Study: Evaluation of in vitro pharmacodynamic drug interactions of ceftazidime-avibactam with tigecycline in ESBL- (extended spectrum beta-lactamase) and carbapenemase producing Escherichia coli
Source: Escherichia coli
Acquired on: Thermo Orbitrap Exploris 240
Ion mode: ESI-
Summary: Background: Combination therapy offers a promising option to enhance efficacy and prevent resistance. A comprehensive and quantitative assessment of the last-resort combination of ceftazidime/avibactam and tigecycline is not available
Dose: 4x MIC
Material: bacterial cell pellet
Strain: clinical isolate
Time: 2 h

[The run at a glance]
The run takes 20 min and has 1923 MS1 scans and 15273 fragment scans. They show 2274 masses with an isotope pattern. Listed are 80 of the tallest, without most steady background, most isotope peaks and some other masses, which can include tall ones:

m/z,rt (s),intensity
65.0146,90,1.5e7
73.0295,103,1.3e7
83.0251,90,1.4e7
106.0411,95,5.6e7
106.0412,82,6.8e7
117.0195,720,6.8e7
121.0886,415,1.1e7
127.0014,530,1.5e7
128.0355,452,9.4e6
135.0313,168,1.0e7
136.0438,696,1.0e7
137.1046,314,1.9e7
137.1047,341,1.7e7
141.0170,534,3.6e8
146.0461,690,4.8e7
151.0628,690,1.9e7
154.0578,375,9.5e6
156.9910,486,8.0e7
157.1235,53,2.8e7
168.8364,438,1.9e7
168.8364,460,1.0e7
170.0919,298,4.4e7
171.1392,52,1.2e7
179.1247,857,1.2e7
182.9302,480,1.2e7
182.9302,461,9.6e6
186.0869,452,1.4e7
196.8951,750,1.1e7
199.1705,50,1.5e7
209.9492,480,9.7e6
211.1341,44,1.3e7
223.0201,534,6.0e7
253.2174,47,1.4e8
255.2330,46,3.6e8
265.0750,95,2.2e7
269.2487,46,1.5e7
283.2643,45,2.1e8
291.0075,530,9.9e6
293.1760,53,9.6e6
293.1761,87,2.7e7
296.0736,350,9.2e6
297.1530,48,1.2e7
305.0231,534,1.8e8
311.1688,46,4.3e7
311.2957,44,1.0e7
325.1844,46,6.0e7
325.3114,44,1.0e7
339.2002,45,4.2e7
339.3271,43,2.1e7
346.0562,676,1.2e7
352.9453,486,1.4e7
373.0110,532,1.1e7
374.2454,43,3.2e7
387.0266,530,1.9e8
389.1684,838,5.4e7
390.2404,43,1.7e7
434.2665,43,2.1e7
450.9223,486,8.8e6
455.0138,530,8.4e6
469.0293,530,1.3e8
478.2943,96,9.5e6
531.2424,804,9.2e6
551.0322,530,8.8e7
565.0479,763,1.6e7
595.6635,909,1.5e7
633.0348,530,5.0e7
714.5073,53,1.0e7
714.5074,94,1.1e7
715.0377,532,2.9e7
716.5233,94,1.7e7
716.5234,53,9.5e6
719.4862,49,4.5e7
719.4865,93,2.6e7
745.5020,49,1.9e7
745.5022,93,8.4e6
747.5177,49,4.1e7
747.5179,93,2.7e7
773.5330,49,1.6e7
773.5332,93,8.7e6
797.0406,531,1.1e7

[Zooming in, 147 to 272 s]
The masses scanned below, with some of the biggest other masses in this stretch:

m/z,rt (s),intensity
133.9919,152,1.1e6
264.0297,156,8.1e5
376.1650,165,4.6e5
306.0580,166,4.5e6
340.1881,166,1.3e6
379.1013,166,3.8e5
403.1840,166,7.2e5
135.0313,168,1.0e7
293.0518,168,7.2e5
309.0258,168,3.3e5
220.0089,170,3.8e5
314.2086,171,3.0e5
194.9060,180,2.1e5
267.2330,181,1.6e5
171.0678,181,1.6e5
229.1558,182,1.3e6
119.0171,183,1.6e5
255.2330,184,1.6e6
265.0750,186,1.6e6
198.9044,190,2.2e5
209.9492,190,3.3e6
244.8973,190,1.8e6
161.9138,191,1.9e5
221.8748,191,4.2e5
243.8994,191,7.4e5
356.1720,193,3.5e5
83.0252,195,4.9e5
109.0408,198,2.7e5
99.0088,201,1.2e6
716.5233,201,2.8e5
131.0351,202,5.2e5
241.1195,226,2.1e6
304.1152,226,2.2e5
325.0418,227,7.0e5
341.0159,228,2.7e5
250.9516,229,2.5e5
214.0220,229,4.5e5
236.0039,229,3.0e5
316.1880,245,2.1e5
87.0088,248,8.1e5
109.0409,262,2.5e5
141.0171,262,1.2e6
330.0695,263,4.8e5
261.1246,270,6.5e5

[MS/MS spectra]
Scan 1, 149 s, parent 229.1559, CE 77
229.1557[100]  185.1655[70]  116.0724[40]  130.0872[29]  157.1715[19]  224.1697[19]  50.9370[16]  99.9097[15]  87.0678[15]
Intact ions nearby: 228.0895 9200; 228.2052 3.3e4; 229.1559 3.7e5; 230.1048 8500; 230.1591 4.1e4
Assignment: Likely formula C11H22N2O3 ([M-H]-, ion C11H21N2O3-). Class: Carboxylic acids and derivatives.
Ranked candidates for C11H22N2O3 [M-H]-:
Valylleucine, CC(C)CC(NC(=O)C(N)C(C)C)C(=O)O (24%)
ValylIsoleucine, CCC(C)C(NC(=O)C(N)C(C)C)C(=O)O (15%)
Leucylvaline, CC(C)CC(N)C(=O)NC(C(=O)O)C(C)C (3%)
none of these (58%)
Peak assignments:
229.1557: C11H21N2O3- precursor
185.1655: C10H21N2O- loss of CO2
157.1715: C9H21N2- loss of C2O3
130.0872: C6H12NO2- loss of C5H9NO
116.0724: C5H10NO2-

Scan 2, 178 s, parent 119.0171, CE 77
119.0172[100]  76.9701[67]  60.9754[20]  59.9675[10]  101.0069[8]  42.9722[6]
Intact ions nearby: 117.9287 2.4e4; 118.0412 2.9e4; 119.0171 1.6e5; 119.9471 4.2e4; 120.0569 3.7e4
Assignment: Tentative composition C4H7O2S-. Class: Sulfonyls.
Peak assignments:
119.0172: C4H7O2S- precursor
101.0069: C4H5OS- loss of H2O
76.9701: CHO2S- loss of C3H6
60.9754: CHOS- loss of C3H6O

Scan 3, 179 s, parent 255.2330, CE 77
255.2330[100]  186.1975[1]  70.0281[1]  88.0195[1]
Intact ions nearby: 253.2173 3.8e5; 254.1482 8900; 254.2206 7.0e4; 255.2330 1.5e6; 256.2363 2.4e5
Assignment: The ion is C16H31O2-.

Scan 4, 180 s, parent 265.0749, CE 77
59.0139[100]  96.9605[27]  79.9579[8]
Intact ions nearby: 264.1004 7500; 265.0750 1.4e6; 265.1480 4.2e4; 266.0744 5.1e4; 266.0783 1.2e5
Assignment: Likely formula C10H18O6S ([M-H]-, ion C10H17O6S-). A better scan would help confirm this.
Peak assignments:
96.9605: HO4S-
59.0139: C2H3O2-

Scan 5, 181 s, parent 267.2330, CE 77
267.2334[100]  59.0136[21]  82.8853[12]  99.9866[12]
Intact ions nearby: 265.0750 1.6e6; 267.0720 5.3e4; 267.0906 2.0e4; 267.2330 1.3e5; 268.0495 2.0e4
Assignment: Tentative composition C17H31O2-.

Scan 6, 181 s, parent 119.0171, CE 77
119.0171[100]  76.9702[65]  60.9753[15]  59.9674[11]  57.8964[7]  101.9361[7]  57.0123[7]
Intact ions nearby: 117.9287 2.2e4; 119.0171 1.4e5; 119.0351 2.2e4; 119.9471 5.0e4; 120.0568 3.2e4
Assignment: Tentative composition C4H7O2S-. Class: Sulfonyls.
Peak assignments:
119.0171: C4H7O2S- precursor
76.9702: CHO2S- loss of C3H6
60.9753: CHOS- loss of C3H6O

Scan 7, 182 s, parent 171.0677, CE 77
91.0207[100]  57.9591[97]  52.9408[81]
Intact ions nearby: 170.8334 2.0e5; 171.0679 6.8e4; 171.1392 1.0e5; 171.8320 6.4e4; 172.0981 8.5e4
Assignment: The ion is C9H7N4-. A better scan would help confirm this. The spectrum may be mixed.

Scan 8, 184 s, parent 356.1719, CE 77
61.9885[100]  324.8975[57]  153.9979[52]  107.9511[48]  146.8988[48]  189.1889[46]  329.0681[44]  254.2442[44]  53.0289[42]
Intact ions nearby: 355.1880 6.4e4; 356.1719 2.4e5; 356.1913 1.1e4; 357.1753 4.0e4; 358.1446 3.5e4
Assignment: Tentative composition C17H26NO7-. Some main peaks are unassigned, so the spectrum may be mixed.

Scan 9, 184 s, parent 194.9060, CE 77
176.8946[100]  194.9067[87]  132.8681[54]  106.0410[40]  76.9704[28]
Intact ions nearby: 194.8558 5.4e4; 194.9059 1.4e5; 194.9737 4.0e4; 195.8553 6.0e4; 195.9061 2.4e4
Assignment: Reads as inorganic or metal-containing ion. A better scan would help confirm this.

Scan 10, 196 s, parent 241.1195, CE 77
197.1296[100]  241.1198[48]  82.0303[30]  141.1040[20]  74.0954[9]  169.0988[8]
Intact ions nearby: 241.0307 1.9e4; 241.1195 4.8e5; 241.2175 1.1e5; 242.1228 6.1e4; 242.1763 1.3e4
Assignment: Likely formula C11H18N2O4 ([M-H]-, ion C11H17N2O4-). Class: Carboxylic acids and derivatives.
Ranked candidates for C11H18N2O4 [M-H]-:
Pyroglutamylleucine, CC(C)CC(NC(=O)C1CCC(=O)N1)C(=O)O (48%)
PyroglutamylIsoleucine, CCC(C)C(NC(=O)C1CCC(=O)N1)C(=O)O (20%)
CC(C)CC1NC(=O)C(CCC(=O)O)NC1=O (4%)
none of these (28%)
Peak assignments:
241.1198: C11H17N2O4- precursor
197.1296: C10H17N2O2- loss of CO2
169.0988: C8H13N2O2- loss of C3H4O2
141.1040: C7H13N2O-
82.0303: C4H4NO-

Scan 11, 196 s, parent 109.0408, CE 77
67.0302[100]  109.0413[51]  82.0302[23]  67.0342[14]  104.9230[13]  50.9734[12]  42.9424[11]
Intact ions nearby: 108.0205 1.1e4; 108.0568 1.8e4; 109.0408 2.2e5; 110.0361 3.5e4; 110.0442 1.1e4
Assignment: Likely formula C5H6N2O ([M-H]-, ion C5H5N2O-).
Peak assignments:
109.0413: C5H5N2O- precursor
82.0302: C4H4NO- loss of HCN
67.0302: C3H3N2- loss of C2H2O

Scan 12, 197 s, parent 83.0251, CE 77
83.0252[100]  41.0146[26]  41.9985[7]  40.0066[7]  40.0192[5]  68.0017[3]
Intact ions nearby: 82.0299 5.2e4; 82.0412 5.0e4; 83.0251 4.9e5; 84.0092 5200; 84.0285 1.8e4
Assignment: Likely formula C3H4N2O ([M-H]-, ion C3H3N2O-).
Ranked candidates for C3H4N2O [M-H]-:
N-cyanoacetamide, CC(=O)NC#N (25%)
none of these (75%)
Peak assignments:
83.0252: C3H3N2O- precursor
68.0017: C2N2O-•
41.9985: CNO- loss of C2H3N
40.0192: C2H2N- loss of HNCO

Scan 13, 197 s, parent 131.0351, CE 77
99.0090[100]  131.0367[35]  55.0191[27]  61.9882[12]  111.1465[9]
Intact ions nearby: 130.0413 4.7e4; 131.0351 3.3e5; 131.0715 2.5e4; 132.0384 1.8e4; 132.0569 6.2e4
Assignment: The ion is C5H7O4-.
Peak assignments:
131.0367: C5H7O4- precursor
99.0090: C4H3O3- loss of CH4O
55.0191: C3H3O- loss of C2H4O3

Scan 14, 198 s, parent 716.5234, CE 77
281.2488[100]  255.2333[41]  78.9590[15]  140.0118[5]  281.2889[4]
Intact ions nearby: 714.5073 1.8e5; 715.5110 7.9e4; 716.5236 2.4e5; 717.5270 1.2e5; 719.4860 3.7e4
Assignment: The fragments point to phosphatidylethanolamine: PE 16:0_18:1, C39H76NO8P, [M-H]-. Double-bond positions are not determined.
Peak assignments:
281.2488: C18H33O2-
255.2333: C16H31O2-
140.0118: C2H7NO4P-
78.9590: O3P-

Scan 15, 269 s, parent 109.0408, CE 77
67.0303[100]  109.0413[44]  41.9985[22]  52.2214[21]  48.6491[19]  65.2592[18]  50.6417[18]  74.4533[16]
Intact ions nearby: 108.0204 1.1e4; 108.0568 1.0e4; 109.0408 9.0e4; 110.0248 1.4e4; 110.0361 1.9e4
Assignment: Likely formula C5H6N2O ([M-H]-, ion C5H5N2O-).
Ranked candidates for C5H6N2O [M-H]-:
1-Acetylimidazole, CC(=O)n1ccnc1 (16%)
1-(1H-imidazol-5-yl)ethanone, CC(=O)c1cnc[nH]1 (12%)
1-(1H-imidazol-2-yl)ethanone, CC(=O)c1ncc[nH]1 (7%)
1-(1H-pyrazol-5-yl)ethanone, CC(=O)c1ccn[nH]1 (4%)
none of these (61%)
Peak assignments:
109.0413: C5H5N2O- precursor
67.0303: C3H3N2- loss of C2H2O
41.9985: CNO- loss of C4H5N

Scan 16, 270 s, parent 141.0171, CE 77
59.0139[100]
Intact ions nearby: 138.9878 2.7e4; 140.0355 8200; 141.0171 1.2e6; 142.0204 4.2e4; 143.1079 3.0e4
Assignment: Tentative composition C4H6NaO4-. Another ion of the same compound would help confirm this.
Peak assignments:
59.0139: C2H3O2- loss of C2H3NaO2

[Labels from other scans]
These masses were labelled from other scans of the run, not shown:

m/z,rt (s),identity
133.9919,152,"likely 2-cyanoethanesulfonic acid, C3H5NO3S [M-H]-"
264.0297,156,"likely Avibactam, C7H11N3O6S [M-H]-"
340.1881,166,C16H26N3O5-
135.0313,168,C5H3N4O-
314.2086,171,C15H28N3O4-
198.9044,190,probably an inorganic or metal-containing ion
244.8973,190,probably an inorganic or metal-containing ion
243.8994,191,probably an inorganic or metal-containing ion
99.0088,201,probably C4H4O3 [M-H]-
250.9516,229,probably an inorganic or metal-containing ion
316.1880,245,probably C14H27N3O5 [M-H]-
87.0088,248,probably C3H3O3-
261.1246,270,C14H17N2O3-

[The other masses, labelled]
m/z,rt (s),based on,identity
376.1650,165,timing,probably [M+Cl]- of the molecule that gives 340.1881 (C16H27N3O5)
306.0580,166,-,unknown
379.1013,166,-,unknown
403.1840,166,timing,probably [M+NO3]- of the molecule that gives 340.1881 (C16H27N3O5)
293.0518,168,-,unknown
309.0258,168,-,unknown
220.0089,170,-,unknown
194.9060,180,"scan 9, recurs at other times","probably an inorganic or metal-containing ion (perhaps background, or a peak's tail)"
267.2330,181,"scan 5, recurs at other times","tentatively C17H31O2- (perhaps background, or a peak's tail)"
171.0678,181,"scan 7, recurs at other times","probably C9H7N4- (the spectrum may be mixed) (perhaps background, or a peak's tail)"
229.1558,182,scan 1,probably C11H22N2O3 [M-H]-
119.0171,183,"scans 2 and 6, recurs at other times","tentatively C4H7O2S- (perhaps background, or a peak's tail)"
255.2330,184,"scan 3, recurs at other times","probably C16H31O2- (perhaps background, or a peak's tail)"
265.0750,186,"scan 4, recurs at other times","probably C10H18O6S [M-H]- (perhaps background, or a peak's tail)"
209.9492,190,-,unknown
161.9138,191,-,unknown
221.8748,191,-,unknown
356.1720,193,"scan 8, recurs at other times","tentatively C17H26NO7- (the spectrum may be mixed) (perhaps background, or a peak's tail)"
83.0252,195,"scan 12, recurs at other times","probably C3H4N2O [M-H]- (perhaps background, or a peak's tail)"
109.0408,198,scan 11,probably C5H6N2O [M-H]-
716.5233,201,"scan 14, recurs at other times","PE 16:0_18:1, C39H76NO8P [M-H]- (perhaps background, or a peak's tail)"
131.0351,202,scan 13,C5H7O4-
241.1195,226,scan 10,probably C11H18N2O4 [M-H]-
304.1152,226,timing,probably [M+NO3]- of the molecule that gives 241.1195 (C11H18N2O4)
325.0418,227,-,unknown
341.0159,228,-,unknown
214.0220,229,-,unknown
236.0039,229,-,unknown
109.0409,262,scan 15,probably C5H6N2O [M-H]-
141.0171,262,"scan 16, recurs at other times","tentatively C4H6NaO4- (perhaps background, or a peak's tail)"
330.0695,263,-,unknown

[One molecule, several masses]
- At 166 s, 3 masses probably come from one molecule, C16H27N3O5: 340.1881 [M-H]-, 376.1650 [M+Cl]- and 403.1840 [M+NO3]-.
- At 226 s, 2 masses probably come from one molecule, C11H18N2O4: 241.1195 [M-H]- and 304.1152 [M+NO3]-.